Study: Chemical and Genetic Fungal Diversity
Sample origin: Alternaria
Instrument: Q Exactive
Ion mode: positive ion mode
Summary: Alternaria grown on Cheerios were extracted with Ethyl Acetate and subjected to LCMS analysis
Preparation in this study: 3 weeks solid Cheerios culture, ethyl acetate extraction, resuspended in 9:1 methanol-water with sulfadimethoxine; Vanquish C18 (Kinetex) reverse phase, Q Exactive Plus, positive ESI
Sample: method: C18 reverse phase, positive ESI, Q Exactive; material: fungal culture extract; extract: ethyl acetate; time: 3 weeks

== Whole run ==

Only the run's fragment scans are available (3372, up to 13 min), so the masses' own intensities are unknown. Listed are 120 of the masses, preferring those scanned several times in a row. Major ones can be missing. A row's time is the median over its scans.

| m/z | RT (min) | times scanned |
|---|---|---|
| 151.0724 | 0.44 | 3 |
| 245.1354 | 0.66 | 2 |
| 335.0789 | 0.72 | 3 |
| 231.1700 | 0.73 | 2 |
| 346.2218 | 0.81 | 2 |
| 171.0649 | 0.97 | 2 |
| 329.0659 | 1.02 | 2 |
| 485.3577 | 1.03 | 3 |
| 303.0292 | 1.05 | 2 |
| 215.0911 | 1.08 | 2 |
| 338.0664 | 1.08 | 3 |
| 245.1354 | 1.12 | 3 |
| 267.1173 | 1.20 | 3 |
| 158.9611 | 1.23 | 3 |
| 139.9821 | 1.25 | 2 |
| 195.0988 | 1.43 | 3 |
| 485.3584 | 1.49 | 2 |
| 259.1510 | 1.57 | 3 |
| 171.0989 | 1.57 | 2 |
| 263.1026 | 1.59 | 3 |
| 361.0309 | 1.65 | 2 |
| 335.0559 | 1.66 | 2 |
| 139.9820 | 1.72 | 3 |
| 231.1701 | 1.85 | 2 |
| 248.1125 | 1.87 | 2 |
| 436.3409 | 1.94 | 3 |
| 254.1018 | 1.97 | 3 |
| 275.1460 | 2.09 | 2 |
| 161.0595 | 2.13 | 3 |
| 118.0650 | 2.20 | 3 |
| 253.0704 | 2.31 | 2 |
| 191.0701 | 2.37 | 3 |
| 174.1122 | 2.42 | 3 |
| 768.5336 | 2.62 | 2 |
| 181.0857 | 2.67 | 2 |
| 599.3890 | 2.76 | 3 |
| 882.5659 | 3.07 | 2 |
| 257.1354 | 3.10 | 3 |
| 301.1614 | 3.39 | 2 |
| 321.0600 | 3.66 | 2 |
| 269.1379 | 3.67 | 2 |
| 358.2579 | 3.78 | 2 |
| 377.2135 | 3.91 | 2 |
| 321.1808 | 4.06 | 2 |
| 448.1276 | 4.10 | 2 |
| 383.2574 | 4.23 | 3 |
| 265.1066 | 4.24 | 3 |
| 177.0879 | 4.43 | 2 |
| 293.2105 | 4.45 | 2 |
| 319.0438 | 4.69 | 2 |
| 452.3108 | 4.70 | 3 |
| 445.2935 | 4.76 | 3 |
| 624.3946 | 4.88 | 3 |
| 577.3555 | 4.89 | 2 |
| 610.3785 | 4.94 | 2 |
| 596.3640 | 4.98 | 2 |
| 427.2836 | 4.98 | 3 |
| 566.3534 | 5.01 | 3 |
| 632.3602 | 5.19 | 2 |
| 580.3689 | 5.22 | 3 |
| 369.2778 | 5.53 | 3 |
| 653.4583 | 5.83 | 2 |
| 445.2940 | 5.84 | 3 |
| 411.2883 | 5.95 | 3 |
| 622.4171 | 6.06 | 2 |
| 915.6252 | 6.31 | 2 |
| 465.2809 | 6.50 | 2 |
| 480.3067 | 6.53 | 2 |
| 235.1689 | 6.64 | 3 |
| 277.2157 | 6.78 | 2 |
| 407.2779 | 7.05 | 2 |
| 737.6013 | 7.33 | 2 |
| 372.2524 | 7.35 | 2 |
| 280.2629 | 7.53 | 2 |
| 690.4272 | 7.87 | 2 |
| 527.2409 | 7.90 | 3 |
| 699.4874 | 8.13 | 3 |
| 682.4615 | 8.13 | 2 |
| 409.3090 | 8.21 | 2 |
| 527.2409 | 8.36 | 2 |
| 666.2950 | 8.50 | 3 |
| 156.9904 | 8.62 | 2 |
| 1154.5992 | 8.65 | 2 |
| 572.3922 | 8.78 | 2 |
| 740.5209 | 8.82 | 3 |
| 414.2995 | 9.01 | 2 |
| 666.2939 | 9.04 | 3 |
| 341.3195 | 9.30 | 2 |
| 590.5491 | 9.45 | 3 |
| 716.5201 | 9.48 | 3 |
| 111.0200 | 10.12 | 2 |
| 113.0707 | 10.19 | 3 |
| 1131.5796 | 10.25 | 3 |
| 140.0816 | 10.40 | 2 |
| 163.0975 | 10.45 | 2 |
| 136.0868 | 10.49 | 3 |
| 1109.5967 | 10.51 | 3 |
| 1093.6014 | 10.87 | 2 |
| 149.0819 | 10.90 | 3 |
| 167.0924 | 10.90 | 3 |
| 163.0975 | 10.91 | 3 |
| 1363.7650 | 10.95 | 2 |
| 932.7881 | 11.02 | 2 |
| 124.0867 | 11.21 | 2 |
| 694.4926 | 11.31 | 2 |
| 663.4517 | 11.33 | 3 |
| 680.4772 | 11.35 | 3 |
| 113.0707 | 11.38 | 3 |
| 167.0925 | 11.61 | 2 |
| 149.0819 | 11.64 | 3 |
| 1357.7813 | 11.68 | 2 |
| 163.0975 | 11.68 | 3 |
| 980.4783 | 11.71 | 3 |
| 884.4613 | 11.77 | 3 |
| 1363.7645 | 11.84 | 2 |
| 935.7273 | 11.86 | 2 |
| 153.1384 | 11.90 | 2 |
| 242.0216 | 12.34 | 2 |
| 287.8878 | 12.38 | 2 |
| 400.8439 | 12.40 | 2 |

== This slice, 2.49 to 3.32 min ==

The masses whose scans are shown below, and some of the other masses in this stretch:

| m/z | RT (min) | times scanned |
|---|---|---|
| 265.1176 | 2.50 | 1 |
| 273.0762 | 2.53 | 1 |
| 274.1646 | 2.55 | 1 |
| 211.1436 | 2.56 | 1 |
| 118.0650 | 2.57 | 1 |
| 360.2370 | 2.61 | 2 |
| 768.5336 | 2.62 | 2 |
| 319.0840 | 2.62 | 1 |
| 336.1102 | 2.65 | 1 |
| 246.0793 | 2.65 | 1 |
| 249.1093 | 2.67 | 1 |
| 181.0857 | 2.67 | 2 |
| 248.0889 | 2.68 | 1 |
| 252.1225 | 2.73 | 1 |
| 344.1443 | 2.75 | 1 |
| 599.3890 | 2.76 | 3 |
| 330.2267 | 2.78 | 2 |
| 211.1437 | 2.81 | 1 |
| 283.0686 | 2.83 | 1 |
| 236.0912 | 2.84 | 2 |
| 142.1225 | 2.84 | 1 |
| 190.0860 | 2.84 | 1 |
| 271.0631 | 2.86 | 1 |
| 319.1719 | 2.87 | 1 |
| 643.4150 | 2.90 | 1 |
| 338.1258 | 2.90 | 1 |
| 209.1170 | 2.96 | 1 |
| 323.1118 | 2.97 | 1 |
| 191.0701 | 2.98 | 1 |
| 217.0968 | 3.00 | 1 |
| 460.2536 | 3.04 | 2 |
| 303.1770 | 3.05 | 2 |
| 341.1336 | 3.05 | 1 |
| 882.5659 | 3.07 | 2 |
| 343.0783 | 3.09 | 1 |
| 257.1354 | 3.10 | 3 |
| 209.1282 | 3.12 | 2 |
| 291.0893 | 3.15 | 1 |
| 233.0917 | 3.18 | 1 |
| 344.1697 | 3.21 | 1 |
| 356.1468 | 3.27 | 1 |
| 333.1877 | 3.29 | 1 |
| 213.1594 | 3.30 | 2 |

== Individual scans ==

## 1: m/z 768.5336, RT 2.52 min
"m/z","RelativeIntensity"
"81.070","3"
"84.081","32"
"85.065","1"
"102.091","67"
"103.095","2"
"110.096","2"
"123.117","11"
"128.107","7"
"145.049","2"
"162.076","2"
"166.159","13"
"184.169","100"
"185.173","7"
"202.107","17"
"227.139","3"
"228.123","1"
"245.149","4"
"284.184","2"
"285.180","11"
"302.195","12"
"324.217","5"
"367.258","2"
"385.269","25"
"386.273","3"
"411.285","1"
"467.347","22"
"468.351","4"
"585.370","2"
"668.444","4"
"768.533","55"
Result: Fragments with one fitting formula: 166.159 C11H20N+, 128.107 C7H14NO+, 123.117 C9H15+, 102.091 C5H12NO+, 84.081 C5H10N+. Commonly read as 84.081 (lysine or pipecolate immonium), though other structures fit.

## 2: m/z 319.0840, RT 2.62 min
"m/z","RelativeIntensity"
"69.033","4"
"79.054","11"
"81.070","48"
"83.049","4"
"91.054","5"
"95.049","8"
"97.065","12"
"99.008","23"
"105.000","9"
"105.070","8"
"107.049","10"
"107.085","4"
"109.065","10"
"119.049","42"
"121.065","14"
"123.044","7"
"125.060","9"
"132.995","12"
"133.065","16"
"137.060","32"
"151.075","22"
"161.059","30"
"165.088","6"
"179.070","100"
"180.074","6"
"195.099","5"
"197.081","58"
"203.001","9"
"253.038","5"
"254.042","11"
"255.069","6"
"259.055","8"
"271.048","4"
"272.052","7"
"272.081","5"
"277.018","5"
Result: The ion is C13H19O7S+. This ion alone may not settle the call.
Fragment ions:
  255.069 = C12H15O4S+
  203.001 = C7H7O5S+
  197.081 = C10H13O4+
  179.070 = C10H11O3+
  161.059 = C10H9O2+
  151.075 = C9H11O2+
  137.060 = C8H9O2+
  133.065 = C9H9O+
  132.995 = C4H5O3S+
  125.060 = C7H9O2+
  123.044 = C7H7O2+
  121.065 = C8H9O+
  119.049 = C8H7O+
  109.065 = C7H9O+
  107.049 = C7H7O+
  105.070 = C8H9+
  105.000 = C3H5O2S+
  99.008 = C4H3O3+
  97.065 = C6H9O+
  95.049 = C6H7O+
  91.054 = C7H7+
  83.049 = C5H7O+
  81.070 = C6H9+
  79.054 = C6H7+

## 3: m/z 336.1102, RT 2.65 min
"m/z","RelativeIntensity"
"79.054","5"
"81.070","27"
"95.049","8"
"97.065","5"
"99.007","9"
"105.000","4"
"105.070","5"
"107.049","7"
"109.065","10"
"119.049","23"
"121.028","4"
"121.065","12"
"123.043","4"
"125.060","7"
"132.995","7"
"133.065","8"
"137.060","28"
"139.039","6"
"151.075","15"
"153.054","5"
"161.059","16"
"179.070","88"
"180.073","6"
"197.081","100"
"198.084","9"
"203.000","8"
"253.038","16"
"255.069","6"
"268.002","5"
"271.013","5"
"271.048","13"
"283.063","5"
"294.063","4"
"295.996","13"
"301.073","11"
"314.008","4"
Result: Likely formula C13H18O7S ([M+NH4]+, ion C13H22NO7S+).
Fragment ions:
  301.073 = C13H17O6S+
  294.063 = C10H16NO7S+
  283.063 = C13H15O5S+
  255.069 = C12H15O4S+
  253.038 = C8H13O7S+
  203.000 = C7H7O5S+
  197.081 = C10H13O4+
  179.070 = C10H11O3+
  161.059 = C10H9O2+
  153.054 = C8H9O3+
  151.075 = C9H11O2+
  139.039 = C7H7O3+
  137.060 = C8H9O2+
  133.065 = C9H9O+
  132.995 = C4H5O3S+
  125.060 = C7H9O2+
  121.065 = C8H9O+
  119.049 = C8H7O+
  109.065 = C7H9O+
  107.049 = C7H7O+
  105.070 = C8H9+
  105.000 = C3H5O2S+
  99.007 = C4H3O3+
  97.065 = C6H9O+
  95.049 = C6H7O+
  81.070 = C6H9+
  79.054 = C6H7+

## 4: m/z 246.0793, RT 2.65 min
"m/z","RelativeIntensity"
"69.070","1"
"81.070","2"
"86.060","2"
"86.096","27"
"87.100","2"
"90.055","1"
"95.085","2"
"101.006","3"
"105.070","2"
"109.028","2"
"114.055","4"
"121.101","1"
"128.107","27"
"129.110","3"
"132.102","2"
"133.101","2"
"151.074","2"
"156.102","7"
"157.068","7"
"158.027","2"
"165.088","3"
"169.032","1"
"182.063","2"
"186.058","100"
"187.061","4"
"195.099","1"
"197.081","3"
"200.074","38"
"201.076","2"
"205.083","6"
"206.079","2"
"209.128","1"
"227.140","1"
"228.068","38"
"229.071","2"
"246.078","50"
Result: Likely formula C10H15NO4S ([M+H]+, ion C10H16NO4S+).
Fragment ions:
  246.078 = C10H16NO4S+ precursor
  228.068 = C10H14NO3S+
  200.074 = C9H14NO2S+
  186.058 = C8H12NO2S+
  157.068 = C8H13OS+
  156.102 = C8H14NO2+
  128.107 = C7H14NO+
  114.055 = C5H8NO2+
  86.096 = C5H12N+

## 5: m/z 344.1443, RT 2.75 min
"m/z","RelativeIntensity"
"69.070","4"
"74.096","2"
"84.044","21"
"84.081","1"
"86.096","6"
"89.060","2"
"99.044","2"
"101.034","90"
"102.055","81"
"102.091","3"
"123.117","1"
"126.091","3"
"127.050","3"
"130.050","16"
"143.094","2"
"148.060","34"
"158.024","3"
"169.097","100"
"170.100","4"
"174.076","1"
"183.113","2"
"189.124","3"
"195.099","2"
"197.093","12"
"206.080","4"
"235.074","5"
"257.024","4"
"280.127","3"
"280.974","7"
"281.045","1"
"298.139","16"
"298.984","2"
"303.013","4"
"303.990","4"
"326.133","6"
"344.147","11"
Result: Likely formula C14H21N3O7 ([M+H]+, ion C14H22N3O7+).
Fragment ions:
  344.147 = C14H22N3O7+ precursor
  326.133 = C14H20N3O6+
  298.139 = C13H20N3O5+
  169.097 = C8H13N2O2+
  148.060 = C5H10NO4+
  130.050 = C5H8NO3+
  102.055 = C4H8NO2+
  101.034 = C3H5N2O2+
  86.096 = C5H12N+
  84.044 = C4H6NO+

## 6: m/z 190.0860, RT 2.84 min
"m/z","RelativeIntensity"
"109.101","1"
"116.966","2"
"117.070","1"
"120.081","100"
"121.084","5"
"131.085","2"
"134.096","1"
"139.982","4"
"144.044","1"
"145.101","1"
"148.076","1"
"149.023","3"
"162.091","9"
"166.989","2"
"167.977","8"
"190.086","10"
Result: Ion formula probably C11H12NO2+.
Ranked candidates:
  N-acetylphenylalanine, CC(=O)NC(Cc1ccccc1)C(=O)O as [M+H-H2O]+, p=0.11
  4-benzyl-2-methyl-4H-1,3-oxazol-5-one, CC1=NC(Cc2ccccc2)C(=O)O1 as [M+H]+, p=0.04
  not listed, p=0.85
Fragment ions:
  190.086 = C11H12NO2+ precursor
  162.091 = C10H12NO+
  120.081 = C8H10N+

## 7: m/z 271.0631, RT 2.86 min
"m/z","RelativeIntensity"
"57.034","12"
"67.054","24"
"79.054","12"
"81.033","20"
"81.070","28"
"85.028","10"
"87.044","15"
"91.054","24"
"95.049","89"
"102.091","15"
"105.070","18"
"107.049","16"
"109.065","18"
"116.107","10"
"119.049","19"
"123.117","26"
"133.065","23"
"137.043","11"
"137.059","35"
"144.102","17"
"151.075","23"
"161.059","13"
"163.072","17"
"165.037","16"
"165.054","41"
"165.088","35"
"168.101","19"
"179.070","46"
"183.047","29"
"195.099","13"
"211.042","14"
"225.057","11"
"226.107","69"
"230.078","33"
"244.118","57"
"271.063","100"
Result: The ion is C12H15O5S+.
Fragment ions:
  271.063 = C12H15O5S+ precursor
  225.057 = C11H13O3S+
  211.042 = C10H11O3S+
  183.047 = C9H11O2S+
  179.070 = C10H11O3+
  165.054 = C9H9O3+
  165.037 = C9H9OS+
  161.059 = C10H9O2+
  151.075 = C9H11O2+
  137.059 = C8H9O2+
  137.043 = C8H9S+
  133.065 = C9H9O+
  123.117 = C9H15+
  119.049 = C8H7O+
  109.065 = C7H9O+
  107.049 = C7H7O+
  105.070 = C8H9+
  95.049 = C6H7O+
  91.054 = C7H7+
  87.044 = C4H7O2+
  85.028 = C4H5O2+
  81.070 = C6H9+
  81.033 = C5H5O+
  79.054 = C6H7+
  67.054 = C5H7+
  57.034 = C3H5O+

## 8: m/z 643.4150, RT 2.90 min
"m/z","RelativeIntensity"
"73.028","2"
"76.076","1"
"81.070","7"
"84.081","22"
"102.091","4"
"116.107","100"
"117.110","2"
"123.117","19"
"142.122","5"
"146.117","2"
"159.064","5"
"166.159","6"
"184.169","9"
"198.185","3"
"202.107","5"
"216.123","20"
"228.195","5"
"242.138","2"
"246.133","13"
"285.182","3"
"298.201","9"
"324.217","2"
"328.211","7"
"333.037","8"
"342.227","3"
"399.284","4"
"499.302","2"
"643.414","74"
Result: Likely formula C33H58N2O10 ([M+H]+, ion C33H59N2O10+).
Fragment ions:
  643.414 = C33H59N2O10+ precursor
  328.211 = C17H30NO5+
  298.201 = C16H28NO4+
  246.133 = C11H20NO5+
  228.195 = C13H26NO2+
  216.123 = C10H18NO4+
  202.107 = C9H16NO4+
  184.169 = C11H22NO+
  166.159 = C11H20N+
  159.064 = C7H11O4+
  142.122 = C8H16NO+
  123.117 = C9H15+
  116.107 = C6H14NO+
  84.081 = C5H10N+
  81.070 = C6H9+

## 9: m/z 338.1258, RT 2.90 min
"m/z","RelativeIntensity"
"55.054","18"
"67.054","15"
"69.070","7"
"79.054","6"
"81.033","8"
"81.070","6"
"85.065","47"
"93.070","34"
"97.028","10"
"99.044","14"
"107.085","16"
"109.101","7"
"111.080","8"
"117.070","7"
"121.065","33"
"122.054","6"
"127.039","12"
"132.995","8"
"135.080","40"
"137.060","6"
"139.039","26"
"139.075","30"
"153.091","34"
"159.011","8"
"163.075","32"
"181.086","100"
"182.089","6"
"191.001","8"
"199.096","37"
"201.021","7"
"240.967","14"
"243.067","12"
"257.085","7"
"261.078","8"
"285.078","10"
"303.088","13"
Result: Likely formula C13H20O7S ([M+NH4]+, ion C13H24NO7S+).
Fragment ions:
  303.088 = C13H19O6S+
  285.078 = C13H17O5S+
  261.078 = C11H17O5S+
  257.085 = C12H17O4S+
  243.067 = C11H15O4S+
  199.096 = C10H15O4+
  191.001 = C6H7O5S+
  181.086 = C10H13O3+
  163.075 = C10H11O2+
  159.011 = C6H7O3S+
  153.091 = C9H13O2+
  139.075 = C8H11O2+
  139.039 = C7H7O3+
  137.060 = C8H9O2+
  135.080 = C9H11O+
  132.995 = C4H5O3S+
  127.039 = C6H7O3+
  121.065 = C8H9O+
  117.070 = C9H9+
  111.080 = C7H11O+
  109.101 = C8H13+
  107.085 = C8H11+
  99.044 = C5H7O2+
  97.028 = C5H5O2+
  93.070 = C7H9+
  85.065 = C5H9O+
  81.070 = C6H9+
  81.033 = C5H5O+
  79.054 = C6H7+
  69.070 = C5H9+
  67.054 = C5H7+
  55.054 = C4H7+

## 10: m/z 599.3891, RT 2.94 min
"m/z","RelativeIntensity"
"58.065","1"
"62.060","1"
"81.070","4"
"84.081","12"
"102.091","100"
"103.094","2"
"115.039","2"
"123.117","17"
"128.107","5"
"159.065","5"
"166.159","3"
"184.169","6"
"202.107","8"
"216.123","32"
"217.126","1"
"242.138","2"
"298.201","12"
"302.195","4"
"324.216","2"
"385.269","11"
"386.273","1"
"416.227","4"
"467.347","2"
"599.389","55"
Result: Ranked ion formulas (unconfirmed): C31H55N2O9+, score 0.56. Under C31H55N2O9+: assigned product ions: 385.269 C20H37N2O5+, 298.201 C16H28NO4+, 216.123 C10H18NO4+, 202.107 C9H16NO4+, 184.169 C11H22NO+, 159.065 C7H11O4+, 128.107 C7H14NO+, 123.117 C9H15+, 102.091 C5H12NO+, 84.081 C5H10N+, 81.070 C6H9+.

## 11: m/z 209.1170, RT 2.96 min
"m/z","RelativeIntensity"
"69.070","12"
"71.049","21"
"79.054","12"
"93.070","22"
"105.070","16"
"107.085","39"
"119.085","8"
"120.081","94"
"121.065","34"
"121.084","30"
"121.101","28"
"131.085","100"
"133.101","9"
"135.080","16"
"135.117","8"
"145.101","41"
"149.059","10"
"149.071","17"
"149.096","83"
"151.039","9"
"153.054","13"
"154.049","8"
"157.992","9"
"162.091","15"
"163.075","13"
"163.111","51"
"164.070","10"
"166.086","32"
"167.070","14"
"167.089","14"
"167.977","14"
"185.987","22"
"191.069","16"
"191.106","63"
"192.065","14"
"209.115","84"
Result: Precursor loses H2O to 191.106, CH2O2 to 163.111, C2H4O2 to 149.096, CH2O2 + H2O to 145.101. Fragments with one fitting formula: 163.111 C11H15O+, 153.054 C8H9O3+, 149.096 C10H13O+, 145.101 C11H13+, 135.117 C10H15+, 135.080 C9H11O+, 133.101 C10H13+, 131.085 C10H11+, 121.101 C9H13+, 121.065 C8H9O+, 119.085 C9H11+, 107.085 C8H11+, 105.070 C8H9+, 93.070 C7H9+, 79.054 C6H7+, 71.049 C4H7O+, 69.070 C5H9+.

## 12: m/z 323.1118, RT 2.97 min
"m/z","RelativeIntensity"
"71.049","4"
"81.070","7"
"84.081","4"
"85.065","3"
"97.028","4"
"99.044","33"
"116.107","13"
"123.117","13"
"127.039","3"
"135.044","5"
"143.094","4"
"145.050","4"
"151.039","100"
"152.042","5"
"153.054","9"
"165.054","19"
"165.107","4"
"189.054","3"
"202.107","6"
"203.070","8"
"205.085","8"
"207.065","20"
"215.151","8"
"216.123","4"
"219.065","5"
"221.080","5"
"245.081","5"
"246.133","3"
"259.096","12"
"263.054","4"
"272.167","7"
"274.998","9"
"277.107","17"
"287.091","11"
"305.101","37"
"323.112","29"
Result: Likely formula C16H18O7 ([M+H]+, ion C16H19O7+).
Fragment ions:
  323.112 = C16H19O7+ precursor
  305.101 = C16H17O6+
  287.091 = C16H15O5+
  277.107 = C15H17O5+
  263.054 = C13H11O6+
  259.096 = C15H15O4+
  245.081 = C14H13O4+
  221.080 = C12H13O4+
  219.065 = C12H11O4+
  207.065 = C11H11O4+
  205.085 = C12H13O3+
  203.070 = C12H11O3+
  165.054 = C9H9O3+
  153.054 = C8H9O3+
  151.039 = C8H7O3+
  145.050 = C6H9O4+
  135.044 = C8H7O2+
  123.117 = C9H15+
  99.044 = C5H7O2+
  81.070 = C6H9+
  71.049 = C4H7O+

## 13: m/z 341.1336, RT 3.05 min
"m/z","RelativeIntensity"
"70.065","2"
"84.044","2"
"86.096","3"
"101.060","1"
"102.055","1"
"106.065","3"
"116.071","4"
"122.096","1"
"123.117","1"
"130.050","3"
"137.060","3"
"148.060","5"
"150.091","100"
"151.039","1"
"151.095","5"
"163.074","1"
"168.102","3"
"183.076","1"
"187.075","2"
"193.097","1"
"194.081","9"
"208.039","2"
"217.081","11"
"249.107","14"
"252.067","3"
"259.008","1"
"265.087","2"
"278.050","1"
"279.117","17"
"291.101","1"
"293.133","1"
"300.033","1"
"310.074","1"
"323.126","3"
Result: Formula only (level 4): C15H20N2O7, [M+H]+.
Fragment ions:
  249.107 = C9H17N2O6+
  217.081 = C8H13N2O5+
  194.081 = C10H12NO3+
  150.091 = C9H12NO+
  148.060 = C5H10NO4+

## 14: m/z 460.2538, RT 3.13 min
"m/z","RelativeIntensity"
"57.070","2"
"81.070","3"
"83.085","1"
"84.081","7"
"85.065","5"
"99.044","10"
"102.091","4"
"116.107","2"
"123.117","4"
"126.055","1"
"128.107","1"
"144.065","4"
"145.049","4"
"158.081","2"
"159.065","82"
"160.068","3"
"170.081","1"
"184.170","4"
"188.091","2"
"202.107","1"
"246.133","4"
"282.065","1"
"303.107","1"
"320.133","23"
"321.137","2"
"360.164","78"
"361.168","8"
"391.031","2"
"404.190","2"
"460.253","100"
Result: Likely formula C22H37NO9 ([M+H]+, ion C22H38NO9+).
Ranked candidates for C22H37NO9 [M+H]+:
  COC(=O)CCC(=O)OCCOC(=O)CCC(=O)OCCN1C(C)(C)CC(O)CC1(C)C (in silico), p=0.18
  not listed, p=0.82
Fragment ions:
  460.253 = C22H38NO9+ precursor
  360.164 = C16H26NO8+
  320.133 = C13H22NO8+
  246.133 = C11H20NO5+
  184.170 = C11H22NO+
  159.065 = C7H11O4+
  145.049 = C6H9O4+
  144.065 = C6H10NO3+
  123.117 = C9H15+
  102.091 = C5H12NO+
  99.044 = C5H7O2+
  85.065 = C5H9O+
  84.081 = C5H10N+

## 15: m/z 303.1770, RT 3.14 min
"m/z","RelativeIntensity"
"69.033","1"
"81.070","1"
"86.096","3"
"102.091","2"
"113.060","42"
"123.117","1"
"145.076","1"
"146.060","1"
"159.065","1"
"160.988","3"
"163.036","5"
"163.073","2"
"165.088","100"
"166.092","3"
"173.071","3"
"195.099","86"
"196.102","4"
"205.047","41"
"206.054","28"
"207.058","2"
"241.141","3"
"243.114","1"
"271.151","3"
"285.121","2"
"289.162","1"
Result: Ion formula probably C11H23N6O4+.

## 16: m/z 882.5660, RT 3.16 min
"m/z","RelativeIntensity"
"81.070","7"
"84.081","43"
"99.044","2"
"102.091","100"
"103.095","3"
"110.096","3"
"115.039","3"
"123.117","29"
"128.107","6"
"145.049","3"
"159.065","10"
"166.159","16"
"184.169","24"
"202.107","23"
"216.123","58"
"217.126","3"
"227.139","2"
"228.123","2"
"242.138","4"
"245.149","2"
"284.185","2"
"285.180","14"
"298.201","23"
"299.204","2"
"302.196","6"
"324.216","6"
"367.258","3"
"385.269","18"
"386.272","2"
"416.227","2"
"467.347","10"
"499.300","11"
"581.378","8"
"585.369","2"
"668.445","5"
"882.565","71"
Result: Fragments with one fitting formula: 166.159 C11H20N+, 159.065 C7H11O4+, 128.107 C7H14NO+, 123.117 C9H15+, 102.091 C5H12NO+, 84.081 C5H10N+, 81.070 C6H9+. Commonly read as 84.081 (lysine or pipecolate immonium), though other structures fit.

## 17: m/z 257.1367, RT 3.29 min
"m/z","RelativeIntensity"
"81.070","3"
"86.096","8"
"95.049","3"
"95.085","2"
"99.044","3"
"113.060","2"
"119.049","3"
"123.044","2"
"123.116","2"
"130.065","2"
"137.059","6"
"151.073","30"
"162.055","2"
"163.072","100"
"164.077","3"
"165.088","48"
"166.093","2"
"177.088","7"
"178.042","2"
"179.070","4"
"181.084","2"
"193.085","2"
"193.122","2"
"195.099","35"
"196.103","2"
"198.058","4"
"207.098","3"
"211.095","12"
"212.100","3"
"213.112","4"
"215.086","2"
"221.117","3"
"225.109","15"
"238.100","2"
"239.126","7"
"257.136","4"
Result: Precursor loses C2H6O to 211.095. Fragments with one fitting formula: 86.096 C5H12N+.

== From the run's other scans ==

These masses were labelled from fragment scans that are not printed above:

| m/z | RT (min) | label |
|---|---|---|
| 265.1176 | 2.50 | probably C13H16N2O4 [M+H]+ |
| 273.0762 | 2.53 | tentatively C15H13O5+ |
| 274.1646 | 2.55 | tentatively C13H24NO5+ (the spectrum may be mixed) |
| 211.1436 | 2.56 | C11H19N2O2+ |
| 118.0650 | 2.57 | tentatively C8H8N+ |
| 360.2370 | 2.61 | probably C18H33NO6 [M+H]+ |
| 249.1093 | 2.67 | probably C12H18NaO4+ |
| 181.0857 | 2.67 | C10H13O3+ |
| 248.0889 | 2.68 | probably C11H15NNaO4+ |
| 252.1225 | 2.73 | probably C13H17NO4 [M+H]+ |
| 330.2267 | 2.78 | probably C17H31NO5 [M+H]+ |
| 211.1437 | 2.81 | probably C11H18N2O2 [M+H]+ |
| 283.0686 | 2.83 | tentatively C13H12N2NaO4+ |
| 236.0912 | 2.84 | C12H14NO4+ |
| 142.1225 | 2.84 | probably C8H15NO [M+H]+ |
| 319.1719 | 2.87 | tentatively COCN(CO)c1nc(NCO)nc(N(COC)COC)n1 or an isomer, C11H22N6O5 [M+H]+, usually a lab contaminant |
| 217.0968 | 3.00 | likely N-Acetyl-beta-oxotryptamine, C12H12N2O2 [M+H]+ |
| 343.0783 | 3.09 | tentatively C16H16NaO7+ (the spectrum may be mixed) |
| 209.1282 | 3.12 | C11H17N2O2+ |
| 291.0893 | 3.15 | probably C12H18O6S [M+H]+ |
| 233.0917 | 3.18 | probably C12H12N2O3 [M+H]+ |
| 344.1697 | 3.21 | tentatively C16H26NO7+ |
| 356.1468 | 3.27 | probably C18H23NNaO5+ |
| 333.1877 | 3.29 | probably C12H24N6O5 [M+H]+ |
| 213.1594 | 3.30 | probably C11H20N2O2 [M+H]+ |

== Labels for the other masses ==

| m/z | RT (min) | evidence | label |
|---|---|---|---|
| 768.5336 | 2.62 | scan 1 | not assigned |
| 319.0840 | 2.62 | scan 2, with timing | probably [M+H]+ of the molecule that gives 336.1102 (C13H18O7S) |
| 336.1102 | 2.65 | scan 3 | probably C13H18O7S [M+NH4]+ |
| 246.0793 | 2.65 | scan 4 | probably C10H15NO4S [M+H]+ |
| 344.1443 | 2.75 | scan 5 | probably C14H21N3O7 [M+H]+ |
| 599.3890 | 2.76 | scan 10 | not assigned |
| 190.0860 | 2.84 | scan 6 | tentatively C11H12NO2+ |
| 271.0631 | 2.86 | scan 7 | C12H15O5S+ |
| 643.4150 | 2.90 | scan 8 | probably C33H58N2O10 [M+H]+ |
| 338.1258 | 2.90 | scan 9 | probably C13H20O7S [M+NH4]+ |
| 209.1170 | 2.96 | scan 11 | not assigned |
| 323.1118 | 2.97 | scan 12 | probably C16H18O7 [M+H]+ |
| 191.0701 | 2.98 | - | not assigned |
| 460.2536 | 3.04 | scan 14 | probably C22H37NO9 [M+H]+ |
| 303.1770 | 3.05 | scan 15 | tentatively C11H23N6O4+ |
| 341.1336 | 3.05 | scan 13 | probably C15H20N2O7 [M+H]+ |
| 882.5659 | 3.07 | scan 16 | not assigned |
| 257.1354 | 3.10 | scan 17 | not assigned |

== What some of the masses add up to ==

- At 2.65 min, 2 masses probably come from one molecule, C13H18O7S: 336.1102 [M+NH4]+ and 319.0840 [M+H]+.